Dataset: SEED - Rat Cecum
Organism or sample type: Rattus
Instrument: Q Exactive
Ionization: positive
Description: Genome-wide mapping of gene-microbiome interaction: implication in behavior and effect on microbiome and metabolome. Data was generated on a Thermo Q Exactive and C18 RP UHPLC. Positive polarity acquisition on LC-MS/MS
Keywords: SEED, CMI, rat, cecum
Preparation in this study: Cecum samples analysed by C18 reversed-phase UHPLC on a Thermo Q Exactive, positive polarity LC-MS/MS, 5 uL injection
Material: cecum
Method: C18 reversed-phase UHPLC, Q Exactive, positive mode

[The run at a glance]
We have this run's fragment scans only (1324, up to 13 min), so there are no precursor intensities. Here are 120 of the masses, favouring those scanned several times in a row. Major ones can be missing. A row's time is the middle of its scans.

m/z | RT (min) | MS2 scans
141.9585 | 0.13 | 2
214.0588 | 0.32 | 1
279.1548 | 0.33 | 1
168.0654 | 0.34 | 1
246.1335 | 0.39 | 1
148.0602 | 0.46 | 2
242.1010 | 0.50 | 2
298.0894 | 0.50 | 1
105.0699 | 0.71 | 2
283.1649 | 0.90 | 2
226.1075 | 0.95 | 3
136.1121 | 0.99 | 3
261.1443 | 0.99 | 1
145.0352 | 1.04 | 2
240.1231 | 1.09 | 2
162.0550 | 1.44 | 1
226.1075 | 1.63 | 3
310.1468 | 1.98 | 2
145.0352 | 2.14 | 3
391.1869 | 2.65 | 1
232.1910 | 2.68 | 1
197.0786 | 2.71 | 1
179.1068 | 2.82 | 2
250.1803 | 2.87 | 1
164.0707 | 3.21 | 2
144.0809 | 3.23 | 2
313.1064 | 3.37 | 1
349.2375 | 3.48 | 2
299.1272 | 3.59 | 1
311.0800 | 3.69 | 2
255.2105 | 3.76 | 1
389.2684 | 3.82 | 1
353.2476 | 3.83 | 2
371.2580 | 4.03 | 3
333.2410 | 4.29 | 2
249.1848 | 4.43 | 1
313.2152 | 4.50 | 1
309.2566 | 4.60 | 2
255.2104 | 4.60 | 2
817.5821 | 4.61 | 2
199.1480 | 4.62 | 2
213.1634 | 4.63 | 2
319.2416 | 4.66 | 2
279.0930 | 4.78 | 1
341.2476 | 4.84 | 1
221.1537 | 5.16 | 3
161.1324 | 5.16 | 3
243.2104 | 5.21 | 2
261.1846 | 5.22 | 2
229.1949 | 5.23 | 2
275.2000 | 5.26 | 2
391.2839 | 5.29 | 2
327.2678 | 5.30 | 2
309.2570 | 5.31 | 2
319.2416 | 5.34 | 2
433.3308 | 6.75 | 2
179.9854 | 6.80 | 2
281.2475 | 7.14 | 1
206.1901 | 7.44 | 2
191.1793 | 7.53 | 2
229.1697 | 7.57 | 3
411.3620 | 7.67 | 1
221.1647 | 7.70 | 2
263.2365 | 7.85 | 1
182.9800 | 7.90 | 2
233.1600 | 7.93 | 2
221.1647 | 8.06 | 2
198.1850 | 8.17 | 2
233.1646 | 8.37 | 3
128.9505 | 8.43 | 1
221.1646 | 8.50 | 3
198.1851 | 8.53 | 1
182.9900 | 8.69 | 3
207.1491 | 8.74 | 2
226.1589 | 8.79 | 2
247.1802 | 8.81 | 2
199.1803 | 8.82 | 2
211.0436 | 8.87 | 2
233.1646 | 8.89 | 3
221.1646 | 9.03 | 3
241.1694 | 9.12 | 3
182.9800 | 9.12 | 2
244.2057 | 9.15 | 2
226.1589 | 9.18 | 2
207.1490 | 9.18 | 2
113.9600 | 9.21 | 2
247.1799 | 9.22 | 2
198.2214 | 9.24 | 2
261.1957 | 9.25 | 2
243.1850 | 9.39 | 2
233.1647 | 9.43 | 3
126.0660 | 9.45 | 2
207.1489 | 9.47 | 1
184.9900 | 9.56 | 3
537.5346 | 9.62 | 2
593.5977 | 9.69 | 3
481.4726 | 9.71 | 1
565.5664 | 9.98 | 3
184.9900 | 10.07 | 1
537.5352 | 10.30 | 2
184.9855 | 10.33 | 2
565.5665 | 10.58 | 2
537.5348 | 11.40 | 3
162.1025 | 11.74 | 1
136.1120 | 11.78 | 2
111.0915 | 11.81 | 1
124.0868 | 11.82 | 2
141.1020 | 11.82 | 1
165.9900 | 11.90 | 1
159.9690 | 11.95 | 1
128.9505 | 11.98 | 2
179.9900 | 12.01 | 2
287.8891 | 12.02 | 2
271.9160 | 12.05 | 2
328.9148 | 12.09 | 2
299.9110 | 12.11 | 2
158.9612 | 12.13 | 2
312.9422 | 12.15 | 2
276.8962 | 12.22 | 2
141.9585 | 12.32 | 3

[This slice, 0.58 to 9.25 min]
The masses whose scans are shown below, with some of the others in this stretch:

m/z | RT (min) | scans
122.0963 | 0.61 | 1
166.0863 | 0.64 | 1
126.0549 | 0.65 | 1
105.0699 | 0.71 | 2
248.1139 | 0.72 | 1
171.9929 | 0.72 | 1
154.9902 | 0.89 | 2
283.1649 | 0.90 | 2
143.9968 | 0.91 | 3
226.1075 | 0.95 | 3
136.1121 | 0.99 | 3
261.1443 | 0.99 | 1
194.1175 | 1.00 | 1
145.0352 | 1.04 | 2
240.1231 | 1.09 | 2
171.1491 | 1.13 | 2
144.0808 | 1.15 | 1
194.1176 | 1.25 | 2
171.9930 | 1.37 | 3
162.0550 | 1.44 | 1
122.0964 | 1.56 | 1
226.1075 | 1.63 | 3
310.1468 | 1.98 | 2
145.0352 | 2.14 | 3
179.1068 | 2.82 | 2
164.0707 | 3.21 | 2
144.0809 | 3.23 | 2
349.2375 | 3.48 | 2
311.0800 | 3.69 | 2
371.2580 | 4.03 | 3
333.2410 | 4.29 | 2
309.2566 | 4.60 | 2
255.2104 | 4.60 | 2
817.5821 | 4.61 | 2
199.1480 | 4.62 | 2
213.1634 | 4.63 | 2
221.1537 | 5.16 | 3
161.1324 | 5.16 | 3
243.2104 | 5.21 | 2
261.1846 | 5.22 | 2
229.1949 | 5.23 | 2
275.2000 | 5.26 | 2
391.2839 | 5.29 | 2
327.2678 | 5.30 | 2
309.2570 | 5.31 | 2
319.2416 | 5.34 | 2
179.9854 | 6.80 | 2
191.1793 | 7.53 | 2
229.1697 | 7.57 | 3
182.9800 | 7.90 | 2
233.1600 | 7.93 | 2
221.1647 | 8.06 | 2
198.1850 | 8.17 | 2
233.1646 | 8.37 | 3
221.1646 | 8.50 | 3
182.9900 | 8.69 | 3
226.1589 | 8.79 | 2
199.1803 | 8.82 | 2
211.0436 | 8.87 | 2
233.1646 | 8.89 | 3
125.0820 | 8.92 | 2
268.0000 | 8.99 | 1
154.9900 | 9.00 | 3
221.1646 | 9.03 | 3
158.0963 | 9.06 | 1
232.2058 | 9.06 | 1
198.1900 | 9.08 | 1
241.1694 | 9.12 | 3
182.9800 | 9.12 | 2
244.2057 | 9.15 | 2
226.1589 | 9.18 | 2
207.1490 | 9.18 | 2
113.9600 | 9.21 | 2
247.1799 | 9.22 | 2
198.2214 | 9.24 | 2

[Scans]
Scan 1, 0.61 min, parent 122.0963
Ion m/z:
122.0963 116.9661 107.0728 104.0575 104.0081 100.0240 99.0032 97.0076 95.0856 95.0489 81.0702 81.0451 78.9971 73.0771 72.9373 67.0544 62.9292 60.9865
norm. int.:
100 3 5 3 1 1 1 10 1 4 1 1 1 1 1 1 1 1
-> Ion C8H12N+, likely [M+H]+ of C8H11N; structure open.

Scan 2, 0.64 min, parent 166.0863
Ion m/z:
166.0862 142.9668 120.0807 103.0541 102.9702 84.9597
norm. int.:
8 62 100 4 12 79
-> Likely Phenylalanine, NC(Cc1ccccc1)C(=O)O (C9H11NO2, [M+H]+). Some main peaks are unassigned, so the spectrum may be mixed.

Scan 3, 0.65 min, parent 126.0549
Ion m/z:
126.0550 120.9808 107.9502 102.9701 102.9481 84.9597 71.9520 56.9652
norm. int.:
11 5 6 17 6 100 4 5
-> The ion is C6H8NO2+. This scan alone may not settle the call. Some main peaks are unassigned, so the spectrum may be mixed.

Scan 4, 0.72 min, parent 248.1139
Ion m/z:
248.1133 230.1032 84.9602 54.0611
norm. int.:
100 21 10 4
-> Ion C11H14N5O2+, likely [M+H]+ of C11H13N5O2; structure open. Confidence 0.76.
Assigned peaks:
230.1032: C11H12N5O+ (loss of H2O)
248.1133: C11H14N5O2+ (precursor)

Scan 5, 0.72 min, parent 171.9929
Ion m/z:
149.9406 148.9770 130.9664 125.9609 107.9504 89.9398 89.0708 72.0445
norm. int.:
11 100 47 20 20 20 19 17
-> Likely inorganic or metal-containing ion. Confidence 0.80.

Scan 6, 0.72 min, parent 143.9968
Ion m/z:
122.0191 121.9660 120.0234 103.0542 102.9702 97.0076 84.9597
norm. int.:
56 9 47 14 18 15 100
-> Likely inorganic or metal-containing ion. This scan alone may not settle the call. Confidence 0.78.

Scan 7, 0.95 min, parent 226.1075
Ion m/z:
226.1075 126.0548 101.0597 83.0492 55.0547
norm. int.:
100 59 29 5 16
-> Tentative composition C11H16NO4+. Confidence 0.63.
Candidates for C11H15NO4 [M+H]+, with the chance of each:
0.35 5-(3-hydroxy-2-methyl-4-oxo-1-pyridinyl)pentanoic acid, Cc1c(O)c(=O)ccn1CCCCC(=O)O
0.65 none of these
Assigned peaks:
55.0547: C4H7+
83.0492: C5H7O+
101.0597: C5H9O2+
126.0548: C6H8NO2+
226.1075: C11H16NO4+ (precursor)

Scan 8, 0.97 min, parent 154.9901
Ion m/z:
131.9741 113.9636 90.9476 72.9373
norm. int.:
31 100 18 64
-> Likely inorganic or metal-containing ion. Confidence 0.80.

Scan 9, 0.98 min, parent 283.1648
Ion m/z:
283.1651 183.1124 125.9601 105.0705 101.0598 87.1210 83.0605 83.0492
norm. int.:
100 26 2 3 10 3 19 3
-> Tentative composition C14H23N2O4+. Confidence 0.62.
Candidates for C14H23N2O4 [M]+, with the chance of each:
0.16 Cc1n(CCCCC(=O)O)cc[n+]1CCCCC(=O)O (in silico)
0.84 none of these
Assigned peaks:
83.0492: C5H7O+
83.0605: C4H7N2+
101.0598: C5H9O2+
105.0705: C8H9+
183.1124: C9H15N2O2+
283.1651: C14H23N2O4+ (precursor)

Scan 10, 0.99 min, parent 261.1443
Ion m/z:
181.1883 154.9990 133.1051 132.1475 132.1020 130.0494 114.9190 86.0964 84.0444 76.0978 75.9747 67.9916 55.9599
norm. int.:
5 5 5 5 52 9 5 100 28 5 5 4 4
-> [M+H]+ of C11H20N2O5; a weak lead is gamma-Glutamylleucine, CC(C)CC(NC(=O)CCC(N)C(=O)O)C(=O)O or something close to it. Confidence 0.55. Class: Carboxylic acids and derivatives.
Assigned peaks:
84.0444: C4H6NO+
86.0964: C5H12N+
130.0494: C5H8NO3+
132.1020: C6H14NO2+

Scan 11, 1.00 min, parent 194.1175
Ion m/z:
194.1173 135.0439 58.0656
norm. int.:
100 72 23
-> [M]+ of C11H16NO2; best candidate, uncertain: (4-carboxyphenyl)methyl-trimethylazanium, C[N+](C)(C)Cc1ccc(C(=O)O)cc1. Confidence 0.58.
Candidates for C11H16NO2 [M]+, with the chance of each:
0.58 (4-carboxyphenyl)methyl-trimethylazanium, C[N+](C)(C)Cc1ccc(C(=O)O)cc1
0.06 (3-carboxyphenyl)methyl-trimethylazanium, C[N+](C)(C)Cc1cccc(C(=O)O)c1
0.36 none of these
Assigned peaks:
58.0656: C3H8N+
135.0439: C8H7O2+ (loss of C3H9N)
194.1173: C11H16NO2+ (precursor)

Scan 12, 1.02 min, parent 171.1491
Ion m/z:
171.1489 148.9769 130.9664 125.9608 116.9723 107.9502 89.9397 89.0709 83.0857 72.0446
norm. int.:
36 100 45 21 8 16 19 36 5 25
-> Tentative composition C9H19N2O+. Some main peaks are unassigned, so the spectrum may be mixed.

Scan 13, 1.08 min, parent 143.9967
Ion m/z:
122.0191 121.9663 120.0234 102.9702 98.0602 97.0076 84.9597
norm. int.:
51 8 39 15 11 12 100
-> Likely inorganic or metal-containing ion. This scan alone may not settle the call. Confidence 0.78.

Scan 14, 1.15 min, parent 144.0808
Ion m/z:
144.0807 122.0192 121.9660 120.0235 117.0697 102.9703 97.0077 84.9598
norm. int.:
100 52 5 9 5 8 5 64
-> Likely inorganic or metal-containing ion. This scan alone may not settle the call. Confidence 0.78.

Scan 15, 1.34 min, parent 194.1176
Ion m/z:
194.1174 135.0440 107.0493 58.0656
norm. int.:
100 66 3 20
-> [M]+ of C11H16NO2; best candidate, uncertain: (4-carboxyphenyl)methyl-trimethylazanium, C[N+](C)(C)Cc1ccc(C(=O)O)cc1. Confidence 0.57.
Candidates for C11H16NO2 [M]+, with the chance of each:
0.57 (4-carboxyphenyl)methyl-trimethylazanium, C[N+](C)(C)Cc1ccc(C(=O)O)cc1
0.06 (3-carboxyphenyl)methyl-trimethylazanium, C[N+](C)(C)Cc1cccc(C(=O)O)c1
0.37 none of these
Assigned peaks:
58.0656: C3H8N+
107.0493: C7H7O+ (loss of C4H9NO)
135.0440: C8H7O2+ (loss of C3H9N)
194.1174: C11H16NO2+ (precursor)

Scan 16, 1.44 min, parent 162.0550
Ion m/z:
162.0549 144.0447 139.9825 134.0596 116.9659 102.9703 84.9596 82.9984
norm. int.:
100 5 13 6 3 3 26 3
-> Tentative composition C9H8NO2+.

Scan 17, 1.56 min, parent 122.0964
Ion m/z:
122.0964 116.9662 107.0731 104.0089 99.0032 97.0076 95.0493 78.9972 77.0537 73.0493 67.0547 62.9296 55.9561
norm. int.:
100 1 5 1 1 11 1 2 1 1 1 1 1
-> Ion C8H12N+, likely [M+H]+ of C8H11N; structure open.

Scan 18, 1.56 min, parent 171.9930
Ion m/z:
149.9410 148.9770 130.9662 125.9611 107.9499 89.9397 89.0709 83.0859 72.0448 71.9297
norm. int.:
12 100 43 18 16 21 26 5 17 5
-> Likely inorganic or metal-containing ion. Confidence 0.80.

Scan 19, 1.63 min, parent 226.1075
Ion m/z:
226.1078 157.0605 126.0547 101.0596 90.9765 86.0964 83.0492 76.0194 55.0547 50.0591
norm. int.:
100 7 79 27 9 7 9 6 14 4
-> Tentative composition C11H16NO4+. Confidence 0.63.
Candidates for C11H15NO4 [M+H]+, with the chance of each:
0.35 5-(3-hydroxy-2-methyl-4-oxo-1-pyridinyl)pentanoic acid, Cc1c(O)c(=O)ccn1CCCCC(=O)O
0.65 none of these
Assigned peaks:
55.0547: C4H7+
83.0492: C5H7O+
86.0964: C5H12N+
101.0596: C5H9O2+
126.0547: C6H8NO2+
226.1078: C11H16NO4+ (precursor)

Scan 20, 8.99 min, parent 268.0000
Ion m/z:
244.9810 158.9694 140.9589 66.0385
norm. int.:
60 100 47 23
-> Likely inorganic or metal-containing ion. Confidence 0.65.

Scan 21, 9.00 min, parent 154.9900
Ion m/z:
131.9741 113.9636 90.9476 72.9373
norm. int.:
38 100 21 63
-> Likely inorganic or metal-containing ion. Confidence 0.80.

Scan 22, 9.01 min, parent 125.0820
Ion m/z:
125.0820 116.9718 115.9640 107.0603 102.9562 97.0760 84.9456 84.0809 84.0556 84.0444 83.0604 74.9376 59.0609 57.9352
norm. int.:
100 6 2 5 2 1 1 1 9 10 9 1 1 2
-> Tentative composition C5H9N4+.

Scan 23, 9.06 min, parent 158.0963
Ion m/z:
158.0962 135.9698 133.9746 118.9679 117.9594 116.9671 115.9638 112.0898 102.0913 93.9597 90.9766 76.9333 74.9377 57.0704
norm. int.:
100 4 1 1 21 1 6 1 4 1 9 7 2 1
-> Likely inorganic or metal-containing ion. Confidence 0.80.

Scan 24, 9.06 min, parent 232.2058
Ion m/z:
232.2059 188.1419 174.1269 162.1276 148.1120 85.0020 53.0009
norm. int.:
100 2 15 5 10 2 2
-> Ion C16H26N+, likely [M+H]+ of C16H25N; structure open. Confidence 0.86.
Assigned peaks:
148.1120: C10H14N+ (loss of C6H12)
162.1276: C11H16N+ (loss of C5H10)
174.1269: C12H16N+ (loss of C4H10)
232.2059: C16H26N+ (precursor)

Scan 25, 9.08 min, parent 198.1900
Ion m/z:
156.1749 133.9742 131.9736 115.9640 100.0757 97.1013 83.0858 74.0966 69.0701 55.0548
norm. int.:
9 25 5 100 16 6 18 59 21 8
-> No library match. Formula: undetermined.

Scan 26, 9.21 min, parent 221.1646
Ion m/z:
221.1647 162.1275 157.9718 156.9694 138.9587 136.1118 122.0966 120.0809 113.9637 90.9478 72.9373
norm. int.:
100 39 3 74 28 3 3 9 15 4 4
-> Likely inorganic or metal-containing ion. Confidence 0.80.

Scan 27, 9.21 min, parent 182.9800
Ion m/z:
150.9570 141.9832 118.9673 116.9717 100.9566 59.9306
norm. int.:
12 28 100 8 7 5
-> Likely inorganic or metal-containing ion. Confidence 0.80.

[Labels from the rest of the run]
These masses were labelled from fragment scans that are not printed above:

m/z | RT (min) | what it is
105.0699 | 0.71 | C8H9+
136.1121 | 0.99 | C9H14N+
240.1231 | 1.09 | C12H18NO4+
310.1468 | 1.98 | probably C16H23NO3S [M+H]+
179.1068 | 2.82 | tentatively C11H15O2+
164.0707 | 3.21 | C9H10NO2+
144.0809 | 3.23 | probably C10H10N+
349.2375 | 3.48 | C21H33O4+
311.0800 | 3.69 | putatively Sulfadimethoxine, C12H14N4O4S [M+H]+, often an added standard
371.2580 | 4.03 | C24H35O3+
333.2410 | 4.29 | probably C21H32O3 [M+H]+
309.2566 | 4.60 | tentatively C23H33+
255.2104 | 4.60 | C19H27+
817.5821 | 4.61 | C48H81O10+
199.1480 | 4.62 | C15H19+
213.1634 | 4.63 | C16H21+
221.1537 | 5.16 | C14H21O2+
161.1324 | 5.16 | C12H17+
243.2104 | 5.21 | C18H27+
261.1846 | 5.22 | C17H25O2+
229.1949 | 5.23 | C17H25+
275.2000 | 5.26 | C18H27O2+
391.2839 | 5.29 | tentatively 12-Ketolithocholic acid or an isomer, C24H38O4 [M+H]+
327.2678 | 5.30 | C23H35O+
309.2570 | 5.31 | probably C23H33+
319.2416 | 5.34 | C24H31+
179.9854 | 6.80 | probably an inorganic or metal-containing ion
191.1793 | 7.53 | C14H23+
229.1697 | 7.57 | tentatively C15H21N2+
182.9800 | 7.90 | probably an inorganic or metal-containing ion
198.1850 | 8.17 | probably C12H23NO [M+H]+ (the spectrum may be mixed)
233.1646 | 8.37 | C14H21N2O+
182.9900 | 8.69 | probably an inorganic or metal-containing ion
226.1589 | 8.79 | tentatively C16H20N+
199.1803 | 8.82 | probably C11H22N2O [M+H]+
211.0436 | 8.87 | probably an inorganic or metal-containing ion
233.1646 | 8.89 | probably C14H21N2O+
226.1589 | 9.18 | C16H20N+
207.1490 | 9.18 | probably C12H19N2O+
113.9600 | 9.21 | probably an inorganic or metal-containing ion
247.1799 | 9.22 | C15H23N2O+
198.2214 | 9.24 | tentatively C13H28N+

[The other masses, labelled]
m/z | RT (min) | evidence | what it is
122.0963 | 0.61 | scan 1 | probably C8H11N [M+H]+
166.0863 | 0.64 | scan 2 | likely Phenylalanine, C9H11NO2 [M+H]+ (the spectrum may be mixed)
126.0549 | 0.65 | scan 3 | probably C6H8NO2+ (the spectrum may be mixed)
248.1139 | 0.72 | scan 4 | probably C11H13N5O2 [M+H]+
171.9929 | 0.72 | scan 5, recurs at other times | probably an inorganic or metal-containing ion (perhaps background, or a peak's tail)
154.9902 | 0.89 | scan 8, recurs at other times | probably an inorganic or metal-containing ion (perhaps background, or a peak's tail)
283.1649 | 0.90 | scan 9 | tentatively C14H23N2O4+
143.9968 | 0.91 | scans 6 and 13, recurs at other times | probably an inorganic or metal-containing ion (perhaps background, or a peak's tail)
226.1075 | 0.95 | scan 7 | tentatively C11H16NO4+
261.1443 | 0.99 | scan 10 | tentatively gamma-Glutamylleucine or an isomer, C11H20N2O5 [M+H]+
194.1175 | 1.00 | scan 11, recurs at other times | tentatively (4-carboxyphenyl)methyl-trimethylazanium, C11H16NO2 [M]+, usually a lab contaminant (perhaps background, or a peak's tail)
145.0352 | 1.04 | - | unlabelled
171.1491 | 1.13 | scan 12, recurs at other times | tentatively C9H19N2O+ (the spectrum may be mixed) (perhaps background, or a peak's tail)
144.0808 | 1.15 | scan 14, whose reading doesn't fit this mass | unlabelled
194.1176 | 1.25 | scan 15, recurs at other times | tentatively (4-carboxyphenyl)methyl-trimethylazanium, C11H16NO2 [M]+, usually a lab contaminant (perhaps background, or a peak's tail)
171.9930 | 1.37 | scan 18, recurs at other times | probably an inorganic or metal-containing ion (perhaps background, or a peak's tail)
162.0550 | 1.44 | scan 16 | tentatively C9H8NO2+
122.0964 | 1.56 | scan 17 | probably C8H11N [M+H]+
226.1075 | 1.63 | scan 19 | tentatively C11H16NO4+
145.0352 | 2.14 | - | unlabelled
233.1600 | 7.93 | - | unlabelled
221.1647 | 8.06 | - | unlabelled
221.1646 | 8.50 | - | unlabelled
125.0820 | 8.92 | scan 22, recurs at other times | tentatively C5H9N4+ (perhaps background, or a peak's tail)
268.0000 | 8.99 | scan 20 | probably an inorganic or metal-containing ion
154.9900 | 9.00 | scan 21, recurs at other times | probably an inorganic or metal-containing ion (perhaps background, or a peak's tail)
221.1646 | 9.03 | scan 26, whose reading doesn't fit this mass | unlabelled
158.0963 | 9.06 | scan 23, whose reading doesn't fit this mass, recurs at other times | unlabelled (perhaps background, or a peak's tail)
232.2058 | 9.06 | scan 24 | probably C16H25N [M+H]+
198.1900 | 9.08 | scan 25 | unlabelled
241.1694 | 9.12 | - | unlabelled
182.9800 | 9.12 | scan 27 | probably an inorganic or metal-containing ion
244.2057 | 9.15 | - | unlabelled